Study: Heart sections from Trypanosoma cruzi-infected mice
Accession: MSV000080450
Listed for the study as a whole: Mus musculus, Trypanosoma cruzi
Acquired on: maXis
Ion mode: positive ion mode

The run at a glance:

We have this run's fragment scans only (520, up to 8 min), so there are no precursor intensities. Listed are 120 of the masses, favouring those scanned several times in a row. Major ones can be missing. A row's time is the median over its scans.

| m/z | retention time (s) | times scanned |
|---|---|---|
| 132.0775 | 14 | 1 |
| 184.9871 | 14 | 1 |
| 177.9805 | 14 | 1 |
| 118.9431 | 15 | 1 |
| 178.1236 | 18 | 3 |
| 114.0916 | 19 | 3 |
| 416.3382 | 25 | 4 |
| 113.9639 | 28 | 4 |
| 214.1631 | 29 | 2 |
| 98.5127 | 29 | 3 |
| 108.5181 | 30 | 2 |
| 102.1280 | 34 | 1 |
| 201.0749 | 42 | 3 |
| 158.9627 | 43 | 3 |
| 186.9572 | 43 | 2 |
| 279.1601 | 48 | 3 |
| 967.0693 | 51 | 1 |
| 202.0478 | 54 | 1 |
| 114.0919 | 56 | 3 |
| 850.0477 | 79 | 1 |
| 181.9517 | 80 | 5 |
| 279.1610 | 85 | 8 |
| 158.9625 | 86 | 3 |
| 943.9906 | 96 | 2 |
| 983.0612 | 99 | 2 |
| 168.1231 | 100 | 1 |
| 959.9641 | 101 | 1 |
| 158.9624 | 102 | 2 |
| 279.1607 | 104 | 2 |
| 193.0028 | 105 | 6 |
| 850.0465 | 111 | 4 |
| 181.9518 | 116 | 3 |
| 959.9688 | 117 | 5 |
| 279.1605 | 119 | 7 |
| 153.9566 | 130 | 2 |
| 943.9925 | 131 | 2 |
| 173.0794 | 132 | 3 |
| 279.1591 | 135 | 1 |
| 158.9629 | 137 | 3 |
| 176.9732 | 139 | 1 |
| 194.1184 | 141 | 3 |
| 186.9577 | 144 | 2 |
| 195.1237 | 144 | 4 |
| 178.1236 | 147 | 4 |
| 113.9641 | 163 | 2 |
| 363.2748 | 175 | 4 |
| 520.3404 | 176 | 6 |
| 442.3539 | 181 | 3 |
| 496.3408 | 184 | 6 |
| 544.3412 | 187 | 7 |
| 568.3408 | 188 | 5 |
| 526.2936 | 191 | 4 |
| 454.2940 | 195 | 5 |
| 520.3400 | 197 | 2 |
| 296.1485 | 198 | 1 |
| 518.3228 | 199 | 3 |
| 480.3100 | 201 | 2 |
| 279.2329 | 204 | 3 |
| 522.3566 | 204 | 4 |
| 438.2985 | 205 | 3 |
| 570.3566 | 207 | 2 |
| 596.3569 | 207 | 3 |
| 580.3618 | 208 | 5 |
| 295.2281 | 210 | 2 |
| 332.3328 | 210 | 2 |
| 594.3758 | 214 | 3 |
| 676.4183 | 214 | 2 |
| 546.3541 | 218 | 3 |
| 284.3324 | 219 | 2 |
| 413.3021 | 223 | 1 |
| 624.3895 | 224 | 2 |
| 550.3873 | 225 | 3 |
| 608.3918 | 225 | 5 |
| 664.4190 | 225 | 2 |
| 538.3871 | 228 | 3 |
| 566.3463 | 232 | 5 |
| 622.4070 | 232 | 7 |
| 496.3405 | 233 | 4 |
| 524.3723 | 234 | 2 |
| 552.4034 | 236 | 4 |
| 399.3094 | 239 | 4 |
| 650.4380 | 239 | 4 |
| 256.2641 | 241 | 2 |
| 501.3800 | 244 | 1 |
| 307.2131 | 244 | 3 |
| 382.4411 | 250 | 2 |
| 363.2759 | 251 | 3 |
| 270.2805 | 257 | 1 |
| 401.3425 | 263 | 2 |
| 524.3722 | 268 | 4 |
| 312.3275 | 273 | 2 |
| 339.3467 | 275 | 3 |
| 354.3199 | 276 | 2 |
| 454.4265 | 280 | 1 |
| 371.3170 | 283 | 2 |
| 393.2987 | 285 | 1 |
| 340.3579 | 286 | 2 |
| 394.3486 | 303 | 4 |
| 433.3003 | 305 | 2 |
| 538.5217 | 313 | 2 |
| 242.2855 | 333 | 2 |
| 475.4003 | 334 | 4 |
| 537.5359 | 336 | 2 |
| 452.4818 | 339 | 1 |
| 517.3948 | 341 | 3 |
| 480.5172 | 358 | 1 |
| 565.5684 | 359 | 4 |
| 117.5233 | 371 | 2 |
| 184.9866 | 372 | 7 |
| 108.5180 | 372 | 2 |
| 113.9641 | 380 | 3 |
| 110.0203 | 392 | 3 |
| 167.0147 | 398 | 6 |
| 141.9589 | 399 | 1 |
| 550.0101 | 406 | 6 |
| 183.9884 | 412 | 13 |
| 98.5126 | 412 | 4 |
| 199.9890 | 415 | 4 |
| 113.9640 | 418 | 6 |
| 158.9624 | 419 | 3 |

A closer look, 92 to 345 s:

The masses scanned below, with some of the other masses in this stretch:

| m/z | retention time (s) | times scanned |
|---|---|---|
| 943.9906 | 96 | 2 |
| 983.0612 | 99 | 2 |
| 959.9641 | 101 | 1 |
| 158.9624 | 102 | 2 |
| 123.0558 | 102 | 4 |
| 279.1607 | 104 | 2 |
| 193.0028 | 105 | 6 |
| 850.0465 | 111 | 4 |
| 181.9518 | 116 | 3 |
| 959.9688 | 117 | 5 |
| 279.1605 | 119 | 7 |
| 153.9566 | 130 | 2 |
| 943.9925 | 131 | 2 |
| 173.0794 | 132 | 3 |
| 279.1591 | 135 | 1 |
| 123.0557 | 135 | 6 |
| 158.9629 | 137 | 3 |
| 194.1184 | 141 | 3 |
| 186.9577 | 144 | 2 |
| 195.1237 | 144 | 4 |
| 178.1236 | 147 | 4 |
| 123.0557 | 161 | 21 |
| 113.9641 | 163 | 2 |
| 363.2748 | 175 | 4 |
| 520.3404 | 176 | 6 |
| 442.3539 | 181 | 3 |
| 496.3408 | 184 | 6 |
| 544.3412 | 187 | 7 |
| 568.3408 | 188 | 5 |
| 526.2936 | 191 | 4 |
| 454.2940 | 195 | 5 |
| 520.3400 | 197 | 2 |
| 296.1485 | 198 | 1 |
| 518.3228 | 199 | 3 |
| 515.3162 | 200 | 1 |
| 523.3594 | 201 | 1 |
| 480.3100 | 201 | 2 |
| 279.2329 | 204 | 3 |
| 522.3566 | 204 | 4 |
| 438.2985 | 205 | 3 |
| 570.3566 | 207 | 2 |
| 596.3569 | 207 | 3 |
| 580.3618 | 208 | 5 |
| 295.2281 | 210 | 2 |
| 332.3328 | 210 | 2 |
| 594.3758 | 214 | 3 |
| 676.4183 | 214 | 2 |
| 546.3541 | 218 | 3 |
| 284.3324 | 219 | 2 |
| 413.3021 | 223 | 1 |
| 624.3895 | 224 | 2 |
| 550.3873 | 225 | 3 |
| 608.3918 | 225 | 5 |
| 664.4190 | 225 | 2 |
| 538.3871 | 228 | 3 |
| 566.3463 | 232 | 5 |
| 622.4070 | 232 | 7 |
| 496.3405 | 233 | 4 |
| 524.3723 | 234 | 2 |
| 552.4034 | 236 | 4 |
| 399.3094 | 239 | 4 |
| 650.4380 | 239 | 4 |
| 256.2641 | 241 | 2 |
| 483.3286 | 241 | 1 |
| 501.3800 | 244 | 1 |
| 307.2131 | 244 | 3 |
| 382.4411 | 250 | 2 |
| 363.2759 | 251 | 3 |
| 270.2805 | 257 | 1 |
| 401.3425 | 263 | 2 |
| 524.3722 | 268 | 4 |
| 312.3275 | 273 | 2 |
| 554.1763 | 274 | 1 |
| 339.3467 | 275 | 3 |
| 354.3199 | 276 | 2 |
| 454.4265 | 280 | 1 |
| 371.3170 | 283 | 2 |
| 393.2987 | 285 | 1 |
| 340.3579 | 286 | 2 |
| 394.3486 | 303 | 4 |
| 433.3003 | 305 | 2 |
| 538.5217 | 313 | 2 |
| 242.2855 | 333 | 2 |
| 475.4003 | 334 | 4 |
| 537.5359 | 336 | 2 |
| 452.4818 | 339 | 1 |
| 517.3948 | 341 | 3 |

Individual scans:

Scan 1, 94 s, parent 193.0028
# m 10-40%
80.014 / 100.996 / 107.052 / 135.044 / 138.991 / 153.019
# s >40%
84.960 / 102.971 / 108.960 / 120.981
By mass alone: 80.014 C4H2NO+. No formula scored well. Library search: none.

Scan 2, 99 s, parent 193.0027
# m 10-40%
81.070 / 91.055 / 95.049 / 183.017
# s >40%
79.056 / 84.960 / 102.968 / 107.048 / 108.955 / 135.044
No formula scored well. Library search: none.

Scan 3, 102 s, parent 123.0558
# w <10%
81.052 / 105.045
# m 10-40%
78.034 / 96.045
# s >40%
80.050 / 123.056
Nicotinamide, NC(=O)c1cccnc1; C6H6N2O, [M+H]+. No standard was run. (p = 0.91).
Possible structures for C6H6N2O [M+H]+ (probability):
  Nicotinamide, NC(=O)c1cccnc1, p=91%
  something else, p=9%
Peak formulas, by exact mass:
  123.056: C6H7N2O+ precursor
  96.045: C5H6NO+ (HCN lost)
  80.050: C5H6N+ (HNCO lost)
  78.034: C5H4N+ (CH3NO lost)

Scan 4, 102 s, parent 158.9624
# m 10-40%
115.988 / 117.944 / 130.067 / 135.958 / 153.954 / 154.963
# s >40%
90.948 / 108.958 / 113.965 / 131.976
Reads as salt cluster ion. A better scan would help confirm this. (p = 0.78)

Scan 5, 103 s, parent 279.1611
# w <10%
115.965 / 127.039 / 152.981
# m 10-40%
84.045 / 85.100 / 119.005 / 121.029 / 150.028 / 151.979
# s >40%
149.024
C16H23O4+; most likely C16H22O4 as [M+H]+. No structure assigned. (p = 0.76). Class: Benzene and substituted derivatives.
Possible structures for C16H22O4 [M+H]+ (probability):
  Octyl hydrogen phthalate, CCCCCCCCOC(=O)c1ccccc1C(=O)O, p=7%
  Dibutyl phthalate, CCCCOC(=O)c1ccccc1C(=O)OCCCC, p=5%
  something else, p=88%
Peak formulas, by exact mass:
  149.024: C8H5O3+
  127.039: C6H7O3+
  121.029: C7H5O2+

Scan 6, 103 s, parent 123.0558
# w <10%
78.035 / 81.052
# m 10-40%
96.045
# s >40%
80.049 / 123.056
Nicotinamide, NC(=O)c1cccnc1; C6H6N2O, [M+H]+. No standard was run. (p = 0.91). Class: Pyridines and derivatives.
Possible structures for C6H6N2O [M+H]+ (probability):
  Nicotinamide, NC(=O)c1cccnc1, p=91%
  something else, p=9%
Peak formulas, by exact mass:
  123.056: C6H7N2O+ precursor
  96.045: C5H6NO+ (HCN lost)
  80.049: C5H6N+ (HNCO lost)
  78.035: C5H4N+ (CH3NO lost)

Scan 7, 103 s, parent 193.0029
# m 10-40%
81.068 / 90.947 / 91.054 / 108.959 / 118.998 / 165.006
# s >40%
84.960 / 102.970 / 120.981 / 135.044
No formula scored well. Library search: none.

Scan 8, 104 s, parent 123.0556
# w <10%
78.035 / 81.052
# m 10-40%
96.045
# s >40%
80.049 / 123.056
Nicotinamide, NC(=O)c1cccnc1; C6H6N2O, [M+H]+. No standard was run. (p = 0.90).
Possible structures for C6H6N2O [M+H]+ (probability):
  Nicotinamide, NC(=O)c1cccnc1, p=90%
  something else, p=10%
Peak formulas, by exact mass:
  123.056: C6H7N2O+ precursor
  96.045: C5H6NO+ (HCN lost)
  80.049: C5H6N+ (HNCO lost)
  78.035: C5H4N+ (CH3NO lost)

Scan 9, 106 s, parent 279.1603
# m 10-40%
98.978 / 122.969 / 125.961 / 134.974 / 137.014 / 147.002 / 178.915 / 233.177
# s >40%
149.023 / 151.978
Tentative composition C16H23O4+. A better scan would help confirm this. Much of the strong signal is not assigned to this ion.

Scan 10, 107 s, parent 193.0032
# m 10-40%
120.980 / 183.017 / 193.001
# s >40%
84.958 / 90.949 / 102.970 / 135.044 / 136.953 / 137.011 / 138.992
No formula scored well. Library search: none.

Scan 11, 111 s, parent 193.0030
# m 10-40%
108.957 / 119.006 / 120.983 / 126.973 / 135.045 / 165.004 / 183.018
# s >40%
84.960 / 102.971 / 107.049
No formula scored well. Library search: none.

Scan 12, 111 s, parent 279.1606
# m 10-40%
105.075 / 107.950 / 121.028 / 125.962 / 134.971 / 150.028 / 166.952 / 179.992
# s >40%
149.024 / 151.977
Tentative composition C16H23O4+. Much of the strong signal is not assigned to this ion.

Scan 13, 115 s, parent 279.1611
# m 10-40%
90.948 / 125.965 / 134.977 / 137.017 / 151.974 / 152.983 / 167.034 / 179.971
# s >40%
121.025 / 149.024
Tentative composition C16H23O4+. Much of the strong signal is not assigned to this ion.

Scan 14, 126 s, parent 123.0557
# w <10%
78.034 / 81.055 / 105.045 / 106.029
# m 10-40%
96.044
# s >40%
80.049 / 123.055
Nicotinamide, NC(=O)c1cccnc1; C6H6N2O, [M+H]+. No standard was run. (p = 0.91).
Possible structures for C6H6N2O [M+H]+ (probability):
  Nicotinamide, NC(=O)c1cccnc1, p=91%
  something else, p=9%
Peak formulas, by exact mass:
  123.055: C6H7N2O+ precursor
  96.044: C5H6NO+ (HCN lost)
  80.049: C5H6N+ (HNCO lost)
  78.034: C5H4N+ (CH3NO lost)

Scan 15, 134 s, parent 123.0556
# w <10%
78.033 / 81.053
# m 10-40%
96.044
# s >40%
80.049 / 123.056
Nicotinamide, NC(=O)c1cccnc1; C6H6N2O, [M+H]+. No standard was run. (p = 0.90). Class: Pyridines and derivatives.
Possible structures for C6H6N2O [M+H]+ (probability):
  Nicotinamide, NC(=O)c1cccnc1, p=90%
  something else, p=10%
Peak formulas, by exact mass:
  123.056: C6H7N2O+ precursor
  96.044: C5H6NO+ (HCN lost)
  80.049: C5H6N+ (HNCO lost)
  78.033: C5H4N+ (CH3NO lost)

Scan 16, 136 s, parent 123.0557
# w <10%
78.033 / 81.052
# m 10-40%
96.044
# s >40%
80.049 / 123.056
Nicotinamide, NC(=O)c1cccnc1; C6H6N2O, [M+H]+. No standard was run. (p = 0.90). Class: Pyridines and derivatives.
Possible structures for C6H6N2O [M+H]+ (probability):
  Nicotinamide, NC(=O)c1cccnc1, p=90%
  something else, p=10%
Peak formulas, by exact mass:
  123.056: C6H7N2O+ precursor
  96.044: C5H6NO+ (HCN lost)
  80.049: C5H6N+ (HNCO lost)
  78.033: C5H4N+ (CH3NO lost)

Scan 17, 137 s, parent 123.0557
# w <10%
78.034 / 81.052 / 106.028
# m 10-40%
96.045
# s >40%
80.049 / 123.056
Nicotinamide, NC(=O)c1cccnc1; C6H6N2O, [M+H]+. No standard was run. (p = 0.90).
Possible structures for C6H6N2O [M+H]+ (probability):
  Nicotinamide, NC(=O)c1cccnc1, p=90%
  something else, p=10%
Peak formulas, by exact mass:
  123.056: C6H7N2O+ precursor
  106.028: C6H4NO+ (NH3 lost)
  96.045: C5H6NO+ (HCN lost)
  80.049: C5H6N+ (HNCO lost)
  78.034: C5H4N+ (CH3NO lost)

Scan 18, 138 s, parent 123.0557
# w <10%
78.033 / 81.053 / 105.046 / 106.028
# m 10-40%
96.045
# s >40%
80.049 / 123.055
Nicotinamide, NC(=O)c1cccnc1; C6H6N2O, [M+H]+. No standard was run. (p = 0.91).
Possible structures for C6H6N2O [M+H]+ (probability):
  Nicotinamide, NC(=O)c1cccnc1, p=91%
  something else, p=9%
Peak formulas, by exact mass:
  123.055: C6H7N2O+ precursor
  96.045: C5H6NO+ (HCN lost)
  80.049: C5H6N+ (HNCO lost)
  78.033: C5H4N+ (CH3NO lost)

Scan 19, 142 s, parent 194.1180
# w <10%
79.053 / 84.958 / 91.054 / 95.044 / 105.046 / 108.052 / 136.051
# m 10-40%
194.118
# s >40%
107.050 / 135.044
The ion is C11H16NO2+. (p = 1.00).
Possible structures (probability):
  (4-carboxyphenyl)methyl-trimethylazanium, C[N+](C)(C)Cc1ccc(C(=O)O)cc1 as [M]+, p=14%
  2-phenyl-2-(trimethylazaniumyl)acetate, C[N+](C)(C)C(C(=O)[O-])c1ccccc1 as [M+H]+, p=3%
  C[N+](C)(C)CC(=O)c1ccc(O)cc1 as [M]+ (in silico), p=3%
  something else, p=80%
Peak formulas, by exact mass:
  194.118: C11H16NO2+ precursor
  135.044: C8H7O2+ (C3H9N lost)
  107.050: C7H7O+ (C4H9NO lost)
  91.054: C7H7+

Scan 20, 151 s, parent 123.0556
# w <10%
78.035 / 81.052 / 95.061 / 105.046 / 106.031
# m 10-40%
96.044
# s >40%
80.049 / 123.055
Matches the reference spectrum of Nicotinamide. Formula C6H6N2O, ion [M+H]+, structure c1ccncc1C(N)=O. The isomer Isonicotinamide (NC(=O)c1ccncc1) fits about as well.
Peak formulas, by exact mass:
  123.055: C6H7N2O+ precursor
  96.044: C5H6NO+ (HCN lost)
  80.049: C5H6N+ (HNCO lost)
  78.035: C5H4N+ (CH3NO lost)

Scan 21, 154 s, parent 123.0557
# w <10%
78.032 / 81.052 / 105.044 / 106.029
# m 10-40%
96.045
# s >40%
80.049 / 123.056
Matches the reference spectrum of Nicotinamide. Formula C6H6N2O, ion [M+H]+, structure c1ccc(C(N)=O)cn1. Alternative with the same formula: Isonicotinamide (NC(=O)c1ccncc1).
Peak formulas, by exact mass:
  123.056: C6H7N2O+ precursor
  106.029: C6H4NO+ (NH3 lost)
  96.045: C5H6NO+ (HCN lost)
  80.049: C5H6N+ (HNCO lost)

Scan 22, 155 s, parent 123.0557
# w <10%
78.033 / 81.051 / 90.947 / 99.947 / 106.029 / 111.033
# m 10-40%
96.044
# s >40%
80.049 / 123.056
Nicotinamide, NC(=O)c1cccnc1; C6H6N2O, [M+H]+. No standard was run. (p = 0.91).
Possible structures for C6H6N2O [M+H]+ (probability):
  Nicotinamide, NC(=O)c1cccnc1, p=91%
  something else, p=9%
Peak formulas, by exact mass:
  123.056: C6H7N2O+ precursor
  106.029: C6H4NO+ (NH3 lost)
  96.044: C5H6NO+ (HCN lost)
  80.049: C5H6N+ (HNCO lost)
  78.033: C5H4N+ (CH3NO lost)

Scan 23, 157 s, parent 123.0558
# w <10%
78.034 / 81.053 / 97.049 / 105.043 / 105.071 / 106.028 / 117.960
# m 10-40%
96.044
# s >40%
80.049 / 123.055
Nicotinamide, NC(=O)c1cccnc1; C6H6N2O, [M+H]+. No standard was run. (p = 0.91).
Possible structures for C6H6N2O [M+H]+ (probability):
  Nicotinamide, NC(=O)c1cccnc1, p=91%
  something else, p=9%
Peak formulas, by exact mass:
  123.055: C6H7N2O+ precursor
  106.028: C6H4NO+ (NH3 lost)
  96.044: C5H6NO+ (HCN lost)
  80.049: C5H6N+ (HNCO lost)
  78.034: C5H4N+ (CH3NO lost)

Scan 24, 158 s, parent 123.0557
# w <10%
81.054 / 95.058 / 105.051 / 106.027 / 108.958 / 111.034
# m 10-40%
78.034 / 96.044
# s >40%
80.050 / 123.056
Nicotinamide, NC(=O)c1cccnc1; C6H6N2O, [M+H]+. No standard was run. (p = 0.90). Class: Pyridines and derivatives.
Possible structures for C6H6N2O [M+H]+ (probability):
  Nicotinamide, NC(=O)c1cccnc1, p=90%
  something else, p=10%
Peak formulas, by exact mass:
  123.056: C6H7N2O+ precursor
  96.044: C5H6NO+ (HCN lost)
  80.050: C5H6N+ (HNCO lost)
  78.034: C5H4N+ (CH3NO lost)

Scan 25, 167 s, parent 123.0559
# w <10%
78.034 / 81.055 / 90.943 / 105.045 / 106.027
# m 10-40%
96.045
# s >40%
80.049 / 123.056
Nicotinamide, NC(=O)c1cccnc1; C6H6N2O, [M+H]+. No standard was run. (p = 0.90).
Possible structures for C6H6N2O [M+H]+ (probability):
  Nicotinamide, NC(=O)c1cccnc1, p=90%
  something else, p=10%
Peak formulas, by exact mass:
  123.056: C6H7N2O+ precursor
  106.027: C6H4NO+ (NH3 lost)
  96.045: C5H6NO+ (HCN lost)
  80.049: C5H6N+ (HNCO lost)
  78.034: C5H4N+ (CH3NO lost)

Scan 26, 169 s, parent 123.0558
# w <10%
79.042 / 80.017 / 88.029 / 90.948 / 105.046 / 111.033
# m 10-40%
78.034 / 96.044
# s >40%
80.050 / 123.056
Nicotinamide, NC(=O)c1cccnc1; C6H6N2O, [M+H]+. No standard was run. (p = 0.90).
Possible structures for C6H6N2O [M+H]+ (probability):
  Nicotinamide, NC(=O)c1cccnc1, p=90%
  something else, p=10%
Peak formulas, by exact mass:
  123.056: C6H7N2O+ precursor
  96.044: C5H6NO+ (HCN lost)
  80.050: C5H6N+ (HNCO lost)
  78.034: C5H4N+ (CH3NO lost)

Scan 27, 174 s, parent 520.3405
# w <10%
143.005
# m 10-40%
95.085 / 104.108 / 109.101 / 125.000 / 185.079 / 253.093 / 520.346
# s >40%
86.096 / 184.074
Fragments are those of a lysophosphatidylcholine. Mass fits LPC 18:2, C26H50NO7P, as [M+H]+.
Peak formulas, by exact mass:
  520.346: C26H51NO7P+ precursor
  125.000: C2H6O4P+
  109.101: C8H13+
  104.108: C5H14NO+
  95.085: C7H11+
  86.096: C5H12N+

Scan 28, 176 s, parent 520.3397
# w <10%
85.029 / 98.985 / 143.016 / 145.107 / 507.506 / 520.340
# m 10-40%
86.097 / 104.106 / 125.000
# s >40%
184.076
Fragments are those of a lysophosphatidylcholine. Mass fits LPC 18:2, C26H50NO7P, as [M+H]+.
Peak formulas, by exact mass:
  520.340: C26H51NO7P+ precursor
  184.076: C12H10NO+
  125.000: C2H6O4P+
  104.106: C5H14NO+
  98.985: H4O4P+
  86.097: C5H12N+
  85.029: C4H5O2+

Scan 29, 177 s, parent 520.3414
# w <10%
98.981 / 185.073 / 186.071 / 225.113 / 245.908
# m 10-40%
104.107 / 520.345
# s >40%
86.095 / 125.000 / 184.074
lysophosphatidylcholine; LPC 18:2; C26H50NO7P; [M+H]+.
Peak formulas, by exact mass:
  520.345: C26H51NO7P+ precursor
  225.113: C12H17O4+
  184.074: C5H15NO4P+
  125.000: C2H6O4P+
  104.107: C5H14NO+
  86.095: C5H12N+

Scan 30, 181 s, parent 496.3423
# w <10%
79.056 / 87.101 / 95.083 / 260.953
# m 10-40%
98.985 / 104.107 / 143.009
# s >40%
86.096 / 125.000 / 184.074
LPC 16:0, C24H50NO7P, [M+H]+; lysophosphatidylcholine by its class-specific fragments.
Peak formulas, by exact mass:
  143.009: C2H8O5P+
  125.000: C2H6O4P+
  104.107: C5H14NO+
  98.985: H4O4P+
  86.096: C5H12N+
  79.056: C6H7+

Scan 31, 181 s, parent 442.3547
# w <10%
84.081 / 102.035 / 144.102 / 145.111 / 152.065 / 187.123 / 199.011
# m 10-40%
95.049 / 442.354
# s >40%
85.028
CAR 18:1;O, C25H47NO5, [M+H]+; acylcarnitine by its class-specific fragments.
Peak formulas, by exact mass:
  442.354: C25H48NO5+ precursor
  144.102: C7H14NO2+
  102.035: C7H4N+
  95.049: C6H7O+
  85.028: C4H5O2+
  84.081: C5H10N+

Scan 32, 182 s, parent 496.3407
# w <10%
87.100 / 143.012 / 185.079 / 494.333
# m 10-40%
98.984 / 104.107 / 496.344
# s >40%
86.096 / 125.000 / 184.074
[M+H]+ of LPC 16:0, C24H50NO7P (rule-based lipid annotation).
Peak formulas, by exact mass:
  496.344: C24H51NO7P+ precursor
  184.074: C5H15NO4P+
  125.000: C2H6O4P+
  104.107: C5H14NO+
  98.984: H4O4P+
  86.096: C5H12N+

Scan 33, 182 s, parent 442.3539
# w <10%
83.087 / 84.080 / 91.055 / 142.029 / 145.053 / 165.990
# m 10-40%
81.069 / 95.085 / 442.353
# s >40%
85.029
acylcarnitine; CAR 18:1;O; C25H47NO5; [M+H]+. Only the carbons, unsaturation and extra oxygens of the chain are known.
Peak formulas, by exact mass:
  442.353: C25H48NO5+ precursor
  95.085: C7H11+
  85.029: C4H5O2+
  84.080: C5H10N+
  81.069: C6H9+

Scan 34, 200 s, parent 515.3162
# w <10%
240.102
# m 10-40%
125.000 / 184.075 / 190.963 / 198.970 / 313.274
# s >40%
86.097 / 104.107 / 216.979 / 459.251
Precursor loses C4H8 to 459.251. By mass alone: 104.107 C5H14NO+, 86.097 C5H12N+. Ranked ion formulas (unconfirmed): C26H47N2O6S+, score 0.33. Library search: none.

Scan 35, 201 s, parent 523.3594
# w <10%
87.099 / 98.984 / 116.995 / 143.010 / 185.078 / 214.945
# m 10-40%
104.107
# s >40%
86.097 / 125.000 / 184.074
The ion is C26H53NO7P+. (p = 0.95) Class: Glycerophospholipids. What was isolated is the M+1 isotope of that ion.

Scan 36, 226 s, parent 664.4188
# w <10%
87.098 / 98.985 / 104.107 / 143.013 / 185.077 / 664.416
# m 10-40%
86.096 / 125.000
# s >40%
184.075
Tentative composition C33H63NO10P+.
Peak formulas, by exact mass:
  664.416: C33H63NO10P+ precursor
  125.000: C2H6O4P+
  86.096: C5H12N+

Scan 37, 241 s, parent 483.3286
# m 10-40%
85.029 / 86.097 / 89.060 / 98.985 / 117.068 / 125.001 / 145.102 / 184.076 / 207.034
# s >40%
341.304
By mass alone: 145.102 C11H13+, 89.060 C4H9O2+, 86.097 C5H12N+, 85.029 C4H5O2+. No formula scored well. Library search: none.

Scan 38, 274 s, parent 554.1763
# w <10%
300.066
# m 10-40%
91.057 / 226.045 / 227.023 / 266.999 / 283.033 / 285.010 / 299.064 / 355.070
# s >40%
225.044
No formula scored well. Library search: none.

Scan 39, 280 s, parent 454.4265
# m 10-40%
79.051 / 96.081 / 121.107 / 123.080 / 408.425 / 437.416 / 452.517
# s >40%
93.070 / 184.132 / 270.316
Tentative composition C28H56NO3+. (p = 0.80).
Possible structures for C28H55NO3 [M+H]+ (probability):
  10-(octadecylamino)-10-oxodecanoic acid, CCCCCCCCCCCCCCCCCCNC(=O)CCCCCCCCC(=O)O, p=16%
  something else, p=84%
Peak formulas, by exact mass:
  270.316: C18H40N+
  184.132: C10H18NO2+
  123.080: C8H11O+
  96.081: C6H10N+
  93.070: C7H9+

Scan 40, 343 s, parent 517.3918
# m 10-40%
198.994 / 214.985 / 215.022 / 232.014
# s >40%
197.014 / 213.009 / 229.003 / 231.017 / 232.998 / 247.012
No formula scored well. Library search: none.

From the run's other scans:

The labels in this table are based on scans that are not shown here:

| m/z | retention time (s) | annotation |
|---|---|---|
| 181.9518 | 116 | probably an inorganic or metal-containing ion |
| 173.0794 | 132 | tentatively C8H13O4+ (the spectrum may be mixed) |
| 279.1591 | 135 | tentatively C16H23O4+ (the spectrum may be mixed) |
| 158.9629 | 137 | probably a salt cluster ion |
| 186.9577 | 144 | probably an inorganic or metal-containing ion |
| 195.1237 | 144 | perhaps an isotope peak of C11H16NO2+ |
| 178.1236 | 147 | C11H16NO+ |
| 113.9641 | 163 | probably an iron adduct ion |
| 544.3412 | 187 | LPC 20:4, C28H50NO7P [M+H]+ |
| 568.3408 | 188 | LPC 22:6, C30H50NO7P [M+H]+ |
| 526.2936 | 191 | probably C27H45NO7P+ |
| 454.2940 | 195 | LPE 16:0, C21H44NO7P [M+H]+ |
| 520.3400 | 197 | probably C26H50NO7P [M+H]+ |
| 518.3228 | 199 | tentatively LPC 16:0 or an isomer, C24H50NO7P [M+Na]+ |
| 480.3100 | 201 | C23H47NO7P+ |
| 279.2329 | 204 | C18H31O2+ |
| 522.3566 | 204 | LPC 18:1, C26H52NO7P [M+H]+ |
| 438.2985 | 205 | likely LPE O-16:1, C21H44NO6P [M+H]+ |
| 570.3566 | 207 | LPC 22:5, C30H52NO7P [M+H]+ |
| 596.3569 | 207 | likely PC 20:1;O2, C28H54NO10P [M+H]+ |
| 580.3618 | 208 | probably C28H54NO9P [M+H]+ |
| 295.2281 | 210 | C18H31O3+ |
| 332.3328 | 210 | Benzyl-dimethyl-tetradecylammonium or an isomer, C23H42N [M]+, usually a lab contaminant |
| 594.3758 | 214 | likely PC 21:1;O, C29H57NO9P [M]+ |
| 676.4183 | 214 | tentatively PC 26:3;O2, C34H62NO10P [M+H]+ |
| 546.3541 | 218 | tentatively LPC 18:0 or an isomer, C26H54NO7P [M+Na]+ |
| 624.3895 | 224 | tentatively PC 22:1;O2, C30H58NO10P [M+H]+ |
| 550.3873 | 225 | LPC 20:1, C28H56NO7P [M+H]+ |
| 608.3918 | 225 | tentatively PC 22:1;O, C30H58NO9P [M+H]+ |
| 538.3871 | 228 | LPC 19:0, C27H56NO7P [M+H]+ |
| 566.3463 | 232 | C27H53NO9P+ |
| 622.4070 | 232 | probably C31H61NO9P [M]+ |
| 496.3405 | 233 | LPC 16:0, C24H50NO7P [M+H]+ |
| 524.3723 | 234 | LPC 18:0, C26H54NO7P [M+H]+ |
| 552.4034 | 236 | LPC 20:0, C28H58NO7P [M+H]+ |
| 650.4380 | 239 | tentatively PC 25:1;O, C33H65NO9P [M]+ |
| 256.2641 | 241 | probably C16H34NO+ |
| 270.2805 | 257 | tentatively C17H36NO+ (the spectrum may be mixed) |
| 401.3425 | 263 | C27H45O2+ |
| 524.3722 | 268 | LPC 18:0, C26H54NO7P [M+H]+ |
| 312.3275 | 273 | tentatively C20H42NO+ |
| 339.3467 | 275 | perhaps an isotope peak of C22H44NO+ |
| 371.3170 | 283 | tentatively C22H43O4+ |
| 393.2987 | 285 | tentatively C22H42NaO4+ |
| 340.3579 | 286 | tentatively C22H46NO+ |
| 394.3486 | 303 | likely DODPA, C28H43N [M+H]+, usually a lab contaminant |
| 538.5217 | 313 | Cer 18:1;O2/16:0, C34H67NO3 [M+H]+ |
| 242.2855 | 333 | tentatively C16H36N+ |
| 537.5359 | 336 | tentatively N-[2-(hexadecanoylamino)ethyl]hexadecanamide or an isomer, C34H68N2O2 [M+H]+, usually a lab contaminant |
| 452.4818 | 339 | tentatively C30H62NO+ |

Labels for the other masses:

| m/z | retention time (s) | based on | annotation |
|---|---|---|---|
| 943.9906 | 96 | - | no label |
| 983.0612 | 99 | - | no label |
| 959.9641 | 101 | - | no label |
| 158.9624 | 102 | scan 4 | probably a salt cluster ion |
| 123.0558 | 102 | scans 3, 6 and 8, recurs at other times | Nicotinamide, C6H6N2O [M+H]+ (perhaps background, or a peak's tail) |
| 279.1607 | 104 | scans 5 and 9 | probably C16H22O4 [M+H]+ |
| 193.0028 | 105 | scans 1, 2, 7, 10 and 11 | no label |
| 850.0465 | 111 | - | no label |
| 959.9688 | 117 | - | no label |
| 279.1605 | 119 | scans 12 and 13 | tentatively C16H23O4+ (the spectrum may be mixed) |
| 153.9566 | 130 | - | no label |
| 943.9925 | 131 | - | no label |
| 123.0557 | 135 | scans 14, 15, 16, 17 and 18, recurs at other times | Nicotinamide, C6H6N2O [M+H]+ (perhaps background, or a peak's tail) |
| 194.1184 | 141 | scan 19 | C11H16NO2+ |
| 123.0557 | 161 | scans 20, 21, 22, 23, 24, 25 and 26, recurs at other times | putatively Nicotinamide or an isomer, C6H6N2O [M+H]+ (perhaps background, or a peak's tail) |
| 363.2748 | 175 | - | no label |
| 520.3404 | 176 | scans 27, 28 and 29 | LPC 18:2, C26H50NO7P [M+H]+ |
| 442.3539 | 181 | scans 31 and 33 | CAR 18:1;O, C25H47NO5 [M+H]+ |
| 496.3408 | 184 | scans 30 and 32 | LPC 16:0, C24H50NO7P [M+H]+ |
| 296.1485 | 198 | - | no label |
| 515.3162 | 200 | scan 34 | no label |
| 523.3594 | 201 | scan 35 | perhaps an isotope peak of C26H53NO7P+ |
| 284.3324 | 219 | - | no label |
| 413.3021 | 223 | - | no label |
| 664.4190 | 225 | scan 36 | tentatively C33H63NO10P+ |
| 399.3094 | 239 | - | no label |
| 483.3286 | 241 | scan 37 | no label |
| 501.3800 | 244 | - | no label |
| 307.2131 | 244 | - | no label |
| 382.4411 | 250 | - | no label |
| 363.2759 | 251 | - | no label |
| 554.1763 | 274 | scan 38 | no label |
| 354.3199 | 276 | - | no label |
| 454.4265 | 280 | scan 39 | tentatively C28H56NO3+ |
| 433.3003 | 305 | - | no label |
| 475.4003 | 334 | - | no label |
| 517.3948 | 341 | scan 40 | no label |